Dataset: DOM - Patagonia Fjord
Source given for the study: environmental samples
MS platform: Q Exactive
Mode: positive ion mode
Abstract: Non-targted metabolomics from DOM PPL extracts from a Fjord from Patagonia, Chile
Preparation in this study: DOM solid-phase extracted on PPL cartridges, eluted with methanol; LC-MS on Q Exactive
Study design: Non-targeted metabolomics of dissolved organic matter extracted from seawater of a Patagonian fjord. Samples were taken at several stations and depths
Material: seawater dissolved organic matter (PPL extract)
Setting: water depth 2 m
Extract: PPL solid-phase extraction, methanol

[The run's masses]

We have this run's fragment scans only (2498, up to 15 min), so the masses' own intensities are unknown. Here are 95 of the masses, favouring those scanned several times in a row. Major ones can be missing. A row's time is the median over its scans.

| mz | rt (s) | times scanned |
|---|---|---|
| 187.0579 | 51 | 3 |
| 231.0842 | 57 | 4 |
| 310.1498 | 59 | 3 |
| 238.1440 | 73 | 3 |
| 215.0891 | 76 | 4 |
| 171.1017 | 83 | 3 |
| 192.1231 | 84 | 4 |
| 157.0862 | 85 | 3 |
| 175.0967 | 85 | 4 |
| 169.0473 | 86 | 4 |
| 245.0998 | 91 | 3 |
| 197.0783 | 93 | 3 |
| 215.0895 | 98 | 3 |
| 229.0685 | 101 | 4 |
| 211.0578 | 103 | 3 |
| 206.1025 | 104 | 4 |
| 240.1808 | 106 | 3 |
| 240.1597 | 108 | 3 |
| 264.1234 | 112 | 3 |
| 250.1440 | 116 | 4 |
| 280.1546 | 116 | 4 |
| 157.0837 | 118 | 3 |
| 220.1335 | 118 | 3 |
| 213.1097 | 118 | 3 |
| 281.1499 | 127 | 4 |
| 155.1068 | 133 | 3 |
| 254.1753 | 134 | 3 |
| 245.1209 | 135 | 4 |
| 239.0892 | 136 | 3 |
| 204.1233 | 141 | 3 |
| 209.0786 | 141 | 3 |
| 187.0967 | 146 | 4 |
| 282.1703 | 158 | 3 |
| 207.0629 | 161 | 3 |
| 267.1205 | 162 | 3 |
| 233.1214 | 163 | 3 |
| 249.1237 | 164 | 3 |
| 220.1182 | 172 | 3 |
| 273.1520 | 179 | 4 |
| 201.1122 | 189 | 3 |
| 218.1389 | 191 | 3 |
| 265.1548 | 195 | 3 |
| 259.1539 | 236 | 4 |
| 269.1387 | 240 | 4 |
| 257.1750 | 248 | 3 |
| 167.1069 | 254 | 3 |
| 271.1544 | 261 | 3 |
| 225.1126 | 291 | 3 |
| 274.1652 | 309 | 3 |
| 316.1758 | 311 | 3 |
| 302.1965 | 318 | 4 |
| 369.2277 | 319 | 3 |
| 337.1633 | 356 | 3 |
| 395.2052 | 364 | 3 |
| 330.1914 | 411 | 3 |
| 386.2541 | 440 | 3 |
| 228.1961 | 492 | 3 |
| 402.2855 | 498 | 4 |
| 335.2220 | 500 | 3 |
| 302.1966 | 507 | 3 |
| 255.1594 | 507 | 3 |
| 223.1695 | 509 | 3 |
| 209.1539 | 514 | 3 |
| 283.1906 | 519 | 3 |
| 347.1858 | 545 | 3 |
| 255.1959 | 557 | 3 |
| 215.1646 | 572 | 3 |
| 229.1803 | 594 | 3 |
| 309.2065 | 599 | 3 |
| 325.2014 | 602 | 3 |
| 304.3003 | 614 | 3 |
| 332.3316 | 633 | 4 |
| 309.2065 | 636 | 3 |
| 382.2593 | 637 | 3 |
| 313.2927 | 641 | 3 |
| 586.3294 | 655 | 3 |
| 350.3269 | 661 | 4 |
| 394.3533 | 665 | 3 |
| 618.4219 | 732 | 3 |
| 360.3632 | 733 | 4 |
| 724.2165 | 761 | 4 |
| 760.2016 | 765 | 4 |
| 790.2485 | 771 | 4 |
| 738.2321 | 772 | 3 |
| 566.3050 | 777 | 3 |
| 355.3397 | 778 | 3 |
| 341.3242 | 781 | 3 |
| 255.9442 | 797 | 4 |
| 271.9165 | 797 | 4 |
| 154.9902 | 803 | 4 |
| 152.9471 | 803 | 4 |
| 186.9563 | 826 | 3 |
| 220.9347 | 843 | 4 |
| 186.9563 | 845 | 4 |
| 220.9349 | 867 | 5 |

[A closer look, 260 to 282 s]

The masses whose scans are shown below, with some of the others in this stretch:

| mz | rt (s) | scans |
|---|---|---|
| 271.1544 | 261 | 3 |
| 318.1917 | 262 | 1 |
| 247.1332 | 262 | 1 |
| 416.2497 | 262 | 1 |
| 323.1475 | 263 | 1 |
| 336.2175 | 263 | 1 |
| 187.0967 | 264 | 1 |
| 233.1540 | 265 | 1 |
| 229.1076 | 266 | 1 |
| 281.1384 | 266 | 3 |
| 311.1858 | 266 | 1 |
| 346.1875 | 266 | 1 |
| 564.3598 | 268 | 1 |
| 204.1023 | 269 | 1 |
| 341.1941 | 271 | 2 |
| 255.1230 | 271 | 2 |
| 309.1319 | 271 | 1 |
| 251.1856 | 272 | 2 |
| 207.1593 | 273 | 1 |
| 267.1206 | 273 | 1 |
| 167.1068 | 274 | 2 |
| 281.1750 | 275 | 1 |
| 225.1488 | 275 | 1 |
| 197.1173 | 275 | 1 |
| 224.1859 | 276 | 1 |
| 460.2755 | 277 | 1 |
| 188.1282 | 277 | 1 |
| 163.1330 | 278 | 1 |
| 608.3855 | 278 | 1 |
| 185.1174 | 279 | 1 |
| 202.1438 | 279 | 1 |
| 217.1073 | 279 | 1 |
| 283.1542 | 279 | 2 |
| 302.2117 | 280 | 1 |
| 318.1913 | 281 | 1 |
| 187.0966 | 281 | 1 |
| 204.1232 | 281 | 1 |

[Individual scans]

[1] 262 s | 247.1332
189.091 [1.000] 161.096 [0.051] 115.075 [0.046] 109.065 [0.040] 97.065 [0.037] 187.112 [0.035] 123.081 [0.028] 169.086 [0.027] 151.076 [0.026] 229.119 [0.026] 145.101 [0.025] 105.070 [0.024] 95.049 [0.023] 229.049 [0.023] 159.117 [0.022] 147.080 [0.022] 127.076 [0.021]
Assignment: Composition C15H19O3+; not identified further.
Peaks:
- 189.091 C12H13O2+
- 161.096 C11H13O+
- 115.075 C6H11O2+

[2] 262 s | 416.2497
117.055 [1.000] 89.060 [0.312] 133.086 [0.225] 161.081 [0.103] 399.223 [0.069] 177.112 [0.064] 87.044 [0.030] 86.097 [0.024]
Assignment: Tentatively COC(=O)COCCOCCOCCOCCOCCOCCOCCO or a related isomer (C17H34O10, [M+NH4]+).
Chance of each structure for C17H34O10 [M+NH4]+:
- 38% COC(=O)COCCOCCOCCOCCOCCOCCOCCO
- 62% something else
Peaks:
- 399.223 C17H35O10+
- 177.112 C8H17O4+
- 161.081 C7H13O4+
- 117.055 C5H9O3+
- 89.060 C4H9O2+

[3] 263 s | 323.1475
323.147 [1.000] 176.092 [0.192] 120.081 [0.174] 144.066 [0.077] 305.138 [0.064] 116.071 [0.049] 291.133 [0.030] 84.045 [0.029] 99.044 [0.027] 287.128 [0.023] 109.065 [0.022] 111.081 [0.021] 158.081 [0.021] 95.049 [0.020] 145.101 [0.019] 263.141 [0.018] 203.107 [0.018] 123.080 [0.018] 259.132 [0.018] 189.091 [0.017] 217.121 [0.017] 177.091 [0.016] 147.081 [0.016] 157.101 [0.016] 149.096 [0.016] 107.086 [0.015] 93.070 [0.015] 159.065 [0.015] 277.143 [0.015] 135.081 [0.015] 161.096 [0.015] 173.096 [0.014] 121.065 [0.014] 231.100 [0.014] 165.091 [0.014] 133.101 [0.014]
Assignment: By mass alone: 159.065 C7H11O4+, 158.081 C7H12NO3+, 157.101 C12H13+, 145.101 C11H13+, 144.066 C6H10NO3+, 121.065 C8H9O+, 120.081 C8H10N+, 116.071 C5H10NO2+, 111.081 C7H11O+, 109.065 C7H9O+, 107.086 C8H11+, 99.044 C5H7O2+, 95.049 C6H7O+, 93.070 C7H9+, 84.045 C4H6NO+. Commonly read as 120.081 (phenylalanine immonium), 84.045 (glutamate or glutamine fragment), though other structures fit.

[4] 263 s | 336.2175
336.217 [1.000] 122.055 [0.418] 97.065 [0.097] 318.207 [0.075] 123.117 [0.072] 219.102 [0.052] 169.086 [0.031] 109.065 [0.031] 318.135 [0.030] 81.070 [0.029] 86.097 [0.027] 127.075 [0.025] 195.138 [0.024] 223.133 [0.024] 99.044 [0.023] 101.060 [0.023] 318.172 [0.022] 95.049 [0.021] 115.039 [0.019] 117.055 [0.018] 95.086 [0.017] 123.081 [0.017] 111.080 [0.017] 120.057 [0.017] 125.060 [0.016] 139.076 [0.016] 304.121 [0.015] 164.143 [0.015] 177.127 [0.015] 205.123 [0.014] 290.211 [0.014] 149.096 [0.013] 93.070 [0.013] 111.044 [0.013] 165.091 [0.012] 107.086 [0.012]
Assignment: Losses from the precursor: H2O to 318.207. By mass alone: 169.086 C9H13O3+, 127.075 C7H11O2+, 123.117 C9H15+, 109.065 C7H9O+, 101.060 C5H9O2+, 99.044 C5H7O2+, 97.065 C6H9O+, 86.097 C5H12N+, 81.070 C6H9+.

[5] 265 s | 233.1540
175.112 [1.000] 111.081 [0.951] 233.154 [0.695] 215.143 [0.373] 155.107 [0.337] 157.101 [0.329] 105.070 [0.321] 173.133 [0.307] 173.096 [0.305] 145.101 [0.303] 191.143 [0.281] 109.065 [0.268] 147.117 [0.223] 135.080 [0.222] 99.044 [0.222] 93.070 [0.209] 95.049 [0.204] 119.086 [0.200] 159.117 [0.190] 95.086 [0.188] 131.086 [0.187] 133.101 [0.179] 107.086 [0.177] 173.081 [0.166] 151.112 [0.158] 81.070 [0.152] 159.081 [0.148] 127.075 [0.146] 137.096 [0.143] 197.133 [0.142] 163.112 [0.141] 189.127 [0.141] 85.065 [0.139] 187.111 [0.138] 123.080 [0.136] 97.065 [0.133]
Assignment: Composition C15H21O2+; not identified further.
Peaks:
- 233.154 precursor
- 215.143 C15H19O+
- 197.133 C15H17+
- 191.143 C13H19O+
- 189.127 C13H17O+
- 187.111 C13H15O+
- 175.112 C12H15O+
- 173.133 C13H17+
- 173.096 C12H13O+
- 163.112 C11H15O+
- 159.117 C12H15+
- 159.081 C11H11O+
- 157.101 C12H13+
- 155.107 C9H15O2+
- 151.112 C10H15O+
- 147.117 C11H15+
- 145.101 C11H13+
- 137.096 C9H13O+
- 131.086 C10H11+
- 127.075 C7H11O2+
- 119.086 C9H11+
- 111.081 C7H11O+
- 109.065 C7H9O+
- 107.086 C8H11+
- 105.070 C8H9+
- 99.044 C5H7O2+
- 97.065 C6H9O+
- 95.086 C7H11+
- 95.049 C6H7O+
- 93.070 C7H9+
- 85.065 C5H9O+
- 81.070 C6H9+

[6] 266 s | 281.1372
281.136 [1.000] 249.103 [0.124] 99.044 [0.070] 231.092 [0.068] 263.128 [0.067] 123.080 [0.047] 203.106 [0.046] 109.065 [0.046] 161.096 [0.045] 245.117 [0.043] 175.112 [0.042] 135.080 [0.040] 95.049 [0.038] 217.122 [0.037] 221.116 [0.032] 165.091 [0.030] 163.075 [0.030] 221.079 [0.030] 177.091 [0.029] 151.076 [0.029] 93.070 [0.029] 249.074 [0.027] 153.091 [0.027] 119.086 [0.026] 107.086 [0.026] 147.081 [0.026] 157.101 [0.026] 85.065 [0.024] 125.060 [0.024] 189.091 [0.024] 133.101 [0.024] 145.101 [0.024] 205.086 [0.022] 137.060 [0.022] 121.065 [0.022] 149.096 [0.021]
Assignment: Losses from the precursor: C2H4O2 to 221.116. By mass alone: 157.101 C12H13+, 151.076 C9H11O2+, 145.101 C11H13+, 125.060 C7H9O2+, 121.065 C8H9O+, 119.086 C9H11+, 109.065 C7H9O+, 107.086 C8H11+, 99.044 C5H7O2+, 95.049 C6H7O+, 93.070 C7H9+, 85.065 C5H9O+.

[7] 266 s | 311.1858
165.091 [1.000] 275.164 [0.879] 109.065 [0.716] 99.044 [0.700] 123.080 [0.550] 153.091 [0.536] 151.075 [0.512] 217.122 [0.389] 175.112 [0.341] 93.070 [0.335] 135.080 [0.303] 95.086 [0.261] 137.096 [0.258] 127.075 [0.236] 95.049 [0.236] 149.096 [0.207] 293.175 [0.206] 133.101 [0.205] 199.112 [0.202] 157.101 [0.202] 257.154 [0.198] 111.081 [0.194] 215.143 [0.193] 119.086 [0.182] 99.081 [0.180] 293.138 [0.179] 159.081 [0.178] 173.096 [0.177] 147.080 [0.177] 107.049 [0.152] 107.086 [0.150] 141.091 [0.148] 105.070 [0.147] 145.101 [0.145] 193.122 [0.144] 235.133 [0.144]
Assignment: Composition C17H27O5+; not identified further.
Peaks:
- 293.175 C17H25O4+
- 275.164 C17H23O3+
- 257.154 C17H21O2+
- 235.133 C14H19O3+
- 217.122 C14H17O2+
- 215.143 C15H19O+
- 199.112 C14H15O+
- 193.122 C12H17O2+
- 175.112 C12H15O+
- 165.091 C10H13O2+
- 159.081 C11H11O+
- 157.101 C12H13+
- 153.091 C9H13O2+
- 151.075 C9H11O2+
- 147.080 C10H11O+
- 145.101 C11H13+
- 141.091 C8H13O2+
- 137.096 C9H13O+
- 127.075 C7H11O2+
- 119.086 C9H11+
- 111.081 C7H11O+
- 109.065 C7H9O+
- 107.086 C8H11+
- 107.049 C7H7O+
- 105.070 C8H9+
- 99.081 C6H11O+
- 99.044 C5H7O2+
- 95.086 C7H11+
- 95.049 C6H7O+
- 93.070 C7H9+

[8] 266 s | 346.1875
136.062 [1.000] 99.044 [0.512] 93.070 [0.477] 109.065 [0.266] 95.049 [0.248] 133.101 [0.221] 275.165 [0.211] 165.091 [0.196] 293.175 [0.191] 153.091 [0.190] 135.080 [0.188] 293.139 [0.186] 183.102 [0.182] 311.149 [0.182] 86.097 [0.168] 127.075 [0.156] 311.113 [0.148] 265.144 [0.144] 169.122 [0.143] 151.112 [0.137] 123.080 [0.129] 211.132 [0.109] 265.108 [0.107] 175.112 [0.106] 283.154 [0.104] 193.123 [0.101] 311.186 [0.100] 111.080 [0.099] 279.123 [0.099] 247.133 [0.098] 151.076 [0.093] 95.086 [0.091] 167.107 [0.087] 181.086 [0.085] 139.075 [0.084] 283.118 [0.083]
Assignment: Losses from the precursor: H2O + NH3 to 311.149. By mass alone: 169.122 C10H17O2+, 167.107 C10H15O2+, 165.091 C10H13O2+, 153.091 C9H13O2+, 151.112 C10H15O+, 151.076 C9H11O2+, 136.062 C5H6N5+, 127.075 C7H11O2+, 111.080 C7H11O+, 109.065 C7H9O+, 99.044 C5H7O2+, 95.086 C7H11+, 95.049 C6H7O+, 93.070 C7H9+, 86.097 C5H12N+. Commonly read as 136.062 (protonated adenine), 86.097 (leucine or isoleucine immonium), though other structures fit. Ranked ion formulas (unconfirmed): C17H24N5O3+ 0.26.

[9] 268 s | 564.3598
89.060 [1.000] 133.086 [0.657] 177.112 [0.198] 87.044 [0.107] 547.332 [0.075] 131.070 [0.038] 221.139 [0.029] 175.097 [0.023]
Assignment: dodecaethylene glycol, C24H50O13, [M+NH4]+, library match (level 2). SMILES OCCOCCOCCOCCOCCOCCOCCOCCOCCOCCOCCOCCO. Belongs to Organooxygen compounds.
Peaks:
- 547.332 C24H51O13+
- 221.139 C10H21O5+ (piece *CCOCCOCCOCCOCCO)
- 177.112 C8H17O4+ (piece *CCOCCOCCOCCO)
- 175.097 C8H15O4+
- 131.070 C6H11O3+
- 89.060 C4H9O2+ (piece *CCOCCO)
- 87.044 C4H7O2+

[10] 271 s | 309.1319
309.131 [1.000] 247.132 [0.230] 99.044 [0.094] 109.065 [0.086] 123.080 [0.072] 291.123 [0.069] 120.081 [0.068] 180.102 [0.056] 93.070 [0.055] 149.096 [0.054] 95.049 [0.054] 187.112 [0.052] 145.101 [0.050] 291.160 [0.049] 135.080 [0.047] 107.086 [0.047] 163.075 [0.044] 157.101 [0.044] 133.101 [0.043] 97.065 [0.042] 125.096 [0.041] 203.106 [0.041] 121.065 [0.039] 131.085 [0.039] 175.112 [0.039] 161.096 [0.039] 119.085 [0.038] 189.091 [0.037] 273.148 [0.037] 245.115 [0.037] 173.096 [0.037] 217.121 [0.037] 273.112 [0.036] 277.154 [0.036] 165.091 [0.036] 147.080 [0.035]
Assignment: Losses from the precursor: CH2O2 + H2O to 245.115. By mass alone: 157.101 C12H13+, 145.101 C11H13+, 131.085 C10H11+, 125.096 C8H13O+, 121.065 C8H9O+, 120.081 C8H10N+, 119.085 C9H11+, 109.065 C7H9O+, 107.086 C8H11+, 99.044 C5H7O2+, 97.065 C6H9O+, 95.049 C6H7O+, 93.070 C7H9+. Commonly read as 120.081 (phenylalanine immonium), though other structures fit.

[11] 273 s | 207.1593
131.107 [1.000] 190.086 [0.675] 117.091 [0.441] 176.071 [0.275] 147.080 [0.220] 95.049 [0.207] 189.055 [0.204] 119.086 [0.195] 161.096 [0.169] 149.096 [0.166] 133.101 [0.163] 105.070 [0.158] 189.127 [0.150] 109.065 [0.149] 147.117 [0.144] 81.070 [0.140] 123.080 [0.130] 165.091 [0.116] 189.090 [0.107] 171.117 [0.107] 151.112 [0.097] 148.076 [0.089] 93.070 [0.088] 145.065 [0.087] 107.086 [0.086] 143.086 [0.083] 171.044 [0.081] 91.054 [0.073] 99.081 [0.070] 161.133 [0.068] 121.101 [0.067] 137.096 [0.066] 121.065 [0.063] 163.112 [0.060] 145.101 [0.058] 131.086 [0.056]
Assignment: Ion C10H23O4+, likely [M+H]+ of C10H22O4; structure open.

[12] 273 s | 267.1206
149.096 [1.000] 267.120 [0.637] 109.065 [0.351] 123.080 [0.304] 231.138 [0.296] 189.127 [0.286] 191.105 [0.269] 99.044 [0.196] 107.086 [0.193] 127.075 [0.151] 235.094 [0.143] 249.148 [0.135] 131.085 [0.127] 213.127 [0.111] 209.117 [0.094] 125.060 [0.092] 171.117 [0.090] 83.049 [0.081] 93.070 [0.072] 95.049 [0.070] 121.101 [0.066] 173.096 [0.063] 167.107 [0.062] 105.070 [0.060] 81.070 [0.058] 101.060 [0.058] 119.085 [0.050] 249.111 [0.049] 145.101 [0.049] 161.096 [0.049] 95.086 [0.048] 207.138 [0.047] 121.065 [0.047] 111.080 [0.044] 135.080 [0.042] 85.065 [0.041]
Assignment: Ion C12H20NaO5+, likely [M+Na]+ of C12H20O5; structure open.
Peaks:
- 267.120 precursor
- 235.094 C11H16NaO4+
- 209.117 C12H17O3+
- 191.105 C10H16NaO2+
- 173.096 C12H13O+
- 167.107 C10H15O2+
- 161.096 C11H13O+
- 145.101 C11H13+
- 131.085 C10H11+
- 127.075 C7H11O2+
- 125.060 C7H9O2+
- 121.065 C8H9O+
- 119.085 C9H11+
- 111.080 C7H11O+
- 109.065 C7H9O+
- 107.086 C8H11+
- 105.070 C8H9+
- 101.060 C5H9O2+
- 99.044 C5H7O2+
- 95.086 C7H11+
- 95.049 C6H7O+
- 93.070 C7H9+
- 85.065 C5H9O+
- 83.049 C5H7O+
- 81.070 C6H9+

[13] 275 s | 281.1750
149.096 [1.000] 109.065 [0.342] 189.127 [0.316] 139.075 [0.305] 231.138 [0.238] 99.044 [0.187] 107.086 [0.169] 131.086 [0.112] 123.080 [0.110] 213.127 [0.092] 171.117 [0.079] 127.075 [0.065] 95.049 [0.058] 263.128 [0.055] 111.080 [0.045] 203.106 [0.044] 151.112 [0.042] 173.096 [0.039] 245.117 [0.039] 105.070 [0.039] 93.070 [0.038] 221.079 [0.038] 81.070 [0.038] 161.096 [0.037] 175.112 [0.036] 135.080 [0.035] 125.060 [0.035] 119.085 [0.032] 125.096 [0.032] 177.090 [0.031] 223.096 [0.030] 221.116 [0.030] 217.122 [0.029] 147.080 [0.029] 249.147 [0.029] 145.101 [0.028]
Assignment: Ion C16H25O4+, likely [M+H]+ of C16H24O4; structure open.
Peaks:
- 231.138 C15H19O2+
- 213.127 C15H17O+
- 203.106 C13H15O2+
- 189.127 C13H17O+
- 171.117 C13H15+
- 151.112 C10H15O+
- 139.075 C8H11O2+
- 131.086 C10H11+
- 127.075 C7H11O2+
- 111.080 C7H11O+
- 109.065 C7H9O+
- 107.086 C8H11+
- 99.044 C5H7O2+
- 95.049 C6H7O+

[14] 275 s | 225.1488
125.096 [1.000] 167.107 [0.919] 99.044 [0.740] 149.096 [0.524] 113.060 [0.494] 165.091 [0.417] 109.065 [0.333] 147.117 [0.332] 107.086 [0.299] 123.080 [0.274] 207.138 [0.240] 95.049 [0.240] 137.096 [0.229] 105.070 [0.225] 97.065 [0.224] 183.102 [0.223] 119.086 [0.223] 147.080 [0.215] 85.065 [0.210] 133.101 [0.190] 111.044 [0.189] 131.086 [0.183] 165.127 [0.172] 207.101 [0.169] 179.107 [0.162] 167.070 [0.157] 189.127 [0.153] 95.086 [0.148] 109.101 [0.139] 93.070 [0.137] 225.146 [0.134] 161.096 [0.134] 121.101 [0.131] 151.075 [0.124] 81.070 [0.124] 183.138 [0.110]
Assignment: Composition C13H21O3+; not identified further.
Peaks:
- 225.146 precursor
- 207.138 C13H19O2+
- 189.127 C13H17O+
- 183.138 C11H19O2+
- 183.102 C10H15O3+
- 179.107 C11H15O2+
- 167.107 C10H15O2+
- 167.070 C9H11O3+
- 165.127 C11H17O+
- 165.091 C10H13O2+
- 161.096 C11H13O+
- 151.075 C9H11O2+
- 147.117 C11H15+
- 147.080 C10H11O+
- 137.096 C9H13O+
- 131.086 C10H11+
- 125.096 C8H13O+
- 119.086 C9H11+
- 113.060 C6H9O2+
- 111.044 C6H7O2+
- 109.101 C8H13+
- 109.065 C7H9O+
- 107.086 C8H11+
- 105.070 C8H9+
- 99.044 C5H7O2+
- 97.065 C6H9O+
- 95.086 C7H11+
- 95.049 C6H7O+
- 93.070 C7H9+
- 85.065 C5H9O+
- 81.070 C6H9+

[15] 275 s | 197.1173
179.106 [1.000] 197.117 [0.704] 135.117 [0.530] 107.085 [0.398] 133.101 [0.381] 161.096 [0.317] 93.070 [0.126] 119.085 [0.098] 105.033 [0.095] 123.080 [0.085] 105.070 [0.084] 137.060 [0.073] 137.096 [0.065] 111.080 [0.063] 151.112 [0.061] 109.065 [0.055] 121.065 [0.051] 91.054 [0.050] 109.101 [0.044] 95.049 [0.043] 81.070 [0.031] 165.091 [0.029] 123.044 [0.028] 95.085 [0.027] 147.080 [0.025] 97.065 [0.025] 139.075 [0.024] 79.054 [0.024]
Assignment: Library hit: Loliolide; C11H16O3; [M+H]+; CC1(C)CC(O)CC2(C)OC(=O)C=C12.
Peaks:
- 197.117 precursor
- 179.106 C11H15O2+
- 161.096 C11H13O+
- 151.112 C10H15O+
- 137.096 C9H13O+
- 137.060 C8H9O2+
- 135.117 C10H15+
- 123.044 C7H7O2+
- 121.065 C8H9O+
- 119.085 C9H11+
- 109.101 C8H13+
- 109.065 C7H9O+
- 107.085 C8H11+
- 105.070 C8H9+
- 95.085 C7H11+
- 95.049 C6H7O+
- 93.070 C7H9+
- 91.054 C7H7+
- 81.070 C6H9+
- 79.054 C6H7+

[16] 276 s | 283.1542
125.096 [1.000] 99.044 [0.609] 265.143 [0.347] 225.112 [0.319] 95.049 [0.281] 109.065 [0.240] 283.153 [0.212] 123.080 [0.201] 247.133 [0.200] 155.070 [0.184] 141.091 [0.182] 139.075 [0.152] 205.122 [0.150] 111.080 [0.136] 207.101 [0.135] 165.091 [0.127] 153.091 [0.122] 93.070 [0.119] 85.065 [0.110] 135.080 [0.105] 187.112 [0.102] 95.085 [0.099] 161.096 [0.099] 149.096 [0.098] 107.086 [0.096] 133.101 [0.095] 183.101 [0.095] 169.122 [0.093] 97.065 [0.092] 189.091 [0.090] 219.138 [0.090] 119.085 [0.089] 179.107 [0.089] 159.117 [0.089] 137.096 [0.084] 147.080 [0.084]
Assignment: Composition C15H23O5+; not identified further.
Peaks:
- 283.153 precursor
- 265.143 C15H21O4+
- 247.133 C15H19O3+
- 225.112 C12H17O4+
- 219.138 C14H19O2+
- 207.101 C12H15O3+
- 205.122 C13H17O2+
- 189.091 C12H13O2+
- 187.112 C13H15O+
- 183.101 C10H15O3+
- 179.107 C11H15O2+
- 169.122 C10H17O2+
- 165.091 C10H13O2+
- 161.096 C11H13O+
- 159.117 C12H15+
- 155.070 C8H11O3+
- 153.091 C9H13O2+
- 147.080 C10H11O+
- 141.091 C8H13O2+
- 139.075 C8H11O2+
- 137.096 C9H13O+
- 125.096 C8H13O+
- 119.085 C9H11+
- 111.080 C7H11O+
- 109.065 C7H9O+
- 107.086 C8H11+
- 99.044 C5H7O2+
- 97.065 C6H9O+
- 95.085 C7H11+
- 95.049 C6H7O+
- 93.070 C7H9+
- 85.065 C5H9O+

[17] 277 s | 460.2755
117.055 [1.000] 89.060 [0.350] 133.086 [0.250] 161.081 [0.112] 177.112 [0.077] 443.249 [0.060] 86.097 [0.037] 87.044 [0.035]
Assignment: Tentatively COC(=O)COCCOCCOCCOCCOCCOCCOCCOCCO (C19H38O11, [M+NH4]+). Class: Carboxylic acids and derivatives.
Chance of each structure for C19H38O11 [M+NH4]+:
- 56% COC(=O)COCCOCCOCCOCCOCCOCCOCCOCCO
- 15% O=C(O)CCOCCOCCOCCOCCOCCOCCOCCOCCO
- 29% something else
Peaks:
- 443.249 C19H39O11+
- 177.112 C8H17O4+
- 161.081 C7H13O4+
- 117.055 C5H9O3+
- 89.060 C4H9O2+

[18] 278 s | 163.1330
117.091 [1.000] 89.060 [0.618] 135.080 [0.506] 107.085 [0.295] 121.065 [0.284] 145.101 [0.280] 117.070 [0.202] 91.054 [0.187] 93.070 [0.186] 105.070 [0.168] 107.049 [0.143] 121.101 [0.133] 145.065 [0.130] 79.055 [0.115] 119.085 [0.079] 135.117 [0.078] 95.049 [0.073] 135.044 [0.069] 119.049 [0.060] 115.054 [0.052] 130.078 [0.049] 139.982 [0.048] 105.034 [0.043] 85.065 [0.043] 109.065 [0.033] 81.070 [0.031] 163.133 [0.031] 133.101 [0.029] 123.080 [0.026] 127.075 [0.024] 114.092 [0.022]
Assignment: Ion C8H19O3+, likely [M+H]+ of C8H18O3; structure open.

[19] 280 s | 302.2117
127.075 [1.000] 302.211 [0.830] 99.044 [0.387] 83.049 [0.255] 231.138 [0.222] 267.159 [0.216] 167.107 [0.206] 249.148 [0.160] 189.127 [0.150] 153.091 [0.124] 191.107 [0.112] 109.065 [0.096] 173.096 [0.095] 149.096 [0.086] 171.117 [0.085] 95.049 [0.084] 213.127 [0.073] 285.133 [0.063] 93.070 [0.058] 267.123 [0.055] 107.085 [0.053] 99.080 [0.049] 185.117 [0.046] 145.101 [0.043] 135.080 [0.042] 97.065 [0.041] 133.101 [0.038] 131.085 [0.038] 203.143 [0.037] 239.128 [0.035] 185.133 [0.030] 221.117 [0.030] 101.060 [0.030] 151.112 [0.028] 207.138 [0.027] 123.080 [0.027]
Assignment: Tentative composition C19H28NO2+.
Peaks:
- 302.211 precursor
- 231.138 C15H19O2+
- 213.127 C15H17O+
- 191.107 C12H15O2+
- 189.127 C13H17O+
- 173.096 C12H13O+
- 171.117 C13H15+
- 167.107 C10H15O2+
- 153.091 C9H13O2+
- 145.101 C11H13+
- 127.075 C7H11O2+
- 109.065 C7H9O+
- 107.085 C8H11+
- 99.080 C6H11O+
- 99.044 C5H7O2+
- 97.065 C6H9O+
- 95.049 C6H7O+
- 93.070 C7H9+
- 83.049 C5H7O+

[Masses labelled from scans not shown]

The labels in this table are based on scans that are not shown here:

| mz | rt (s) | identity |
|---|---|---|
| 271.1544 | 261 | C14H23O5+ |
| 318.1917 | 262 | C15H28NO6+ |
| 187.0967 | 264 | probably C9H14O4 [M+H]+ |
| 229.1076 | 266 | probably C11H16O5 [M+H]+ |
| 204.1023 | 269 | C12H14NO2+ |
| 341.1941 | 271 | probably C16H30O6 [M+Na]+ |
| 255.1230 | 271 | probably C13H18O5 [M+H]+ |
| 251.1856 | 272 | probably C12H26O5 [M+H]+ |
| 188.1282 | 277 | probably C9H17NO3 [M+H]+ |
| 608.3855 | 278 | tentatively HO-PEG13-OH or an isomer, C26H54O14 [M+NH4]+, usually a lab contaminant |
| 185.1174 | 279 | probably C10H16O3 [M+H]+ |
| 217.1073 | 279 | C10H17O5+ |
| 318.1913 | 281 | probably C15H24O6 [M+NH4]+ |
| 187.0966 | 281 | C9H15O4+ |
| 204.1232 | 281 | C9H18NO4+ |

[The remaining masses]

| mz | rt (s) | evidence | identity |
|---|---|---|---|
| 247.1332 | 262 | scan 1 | C15H19O3+ |
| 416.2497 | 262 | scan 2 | tentatively COC(=O)COCCOCCOCCOCCOCCOCCOCCO or an isomer, C17H34O10 [M+NH4]+, usually a lab contaminant |
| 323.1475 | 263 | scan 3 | unknown |
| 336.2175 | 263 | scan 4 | unknown |
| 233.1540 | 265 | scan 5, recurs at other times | C15H21O2+ (perhaps background, or a peak's tail) |
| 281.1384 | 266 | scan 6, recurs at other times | unknown (perhaps background, or a peak's tail) |
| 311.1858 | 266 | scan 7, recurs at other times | C17H27O5+ (perhaps background, or a peak's tail) |
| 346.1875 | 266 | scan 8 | unknown |
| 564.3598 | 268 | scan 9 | putatively dodecaethylene glycol, C24H50O13 [M+NH4]+, usually a lab contaminant |
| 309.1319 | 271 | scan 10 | unknown |
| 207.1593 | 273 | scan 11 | probably C10H22O4 [M+H]+ |
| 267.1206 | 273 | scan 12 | probably C12H20O5 [M+Na]+ |
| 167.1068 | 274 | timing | probably [M+H-H2O]+ of the molecule that gives 185.1174 (C10H16O3) |
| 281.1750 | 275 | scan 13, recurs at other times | probably C16H24O4 [M+H]+ (perhaps background, or a peak's tail) |
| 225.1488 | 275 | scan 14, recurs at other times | C13H21O3+ (perhaps background, or a peak's tail) |
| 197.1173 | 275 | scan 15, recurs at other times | putatively Loliolide, C11H16O3 [M+H]+ (perhaps background, or a peak's tail) |
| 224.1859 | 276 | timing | probably [M+NH4]+ of the molecule that gives 207.1593 (C10H22O4) |
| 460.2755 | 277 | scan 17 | tentatively COC(=O)COCCOCCOCCOCCOCCOCCOCCOCCO, C19H38O11 [M+NH4]+, usually a lab contaminant |
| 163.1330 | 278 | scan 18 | probably C8H18O3 [M+H]+ |
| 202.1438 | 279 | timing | probably [M+NH4]+ of the molecule that gives 185.1174 (C10H16O3) |
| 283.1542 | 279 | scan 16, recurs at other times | C15H23O5+ (perhaps background, or a peak's tail) |
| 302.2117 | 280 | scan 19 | tentatively C19H28NO2+ |

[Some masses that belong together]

- At 273 s, 2 masses probably come from one molecule, C10H22O4: 207.1593 [M+H]+ and 224.1859 [M+NH4]+.
- At 279 s, 3 masses probably come from one molecule, C10H16O3: 185.1174 [M+H]+, 202.1438 [M+NH4]+ and 167.1068 [M+H-H2O]+.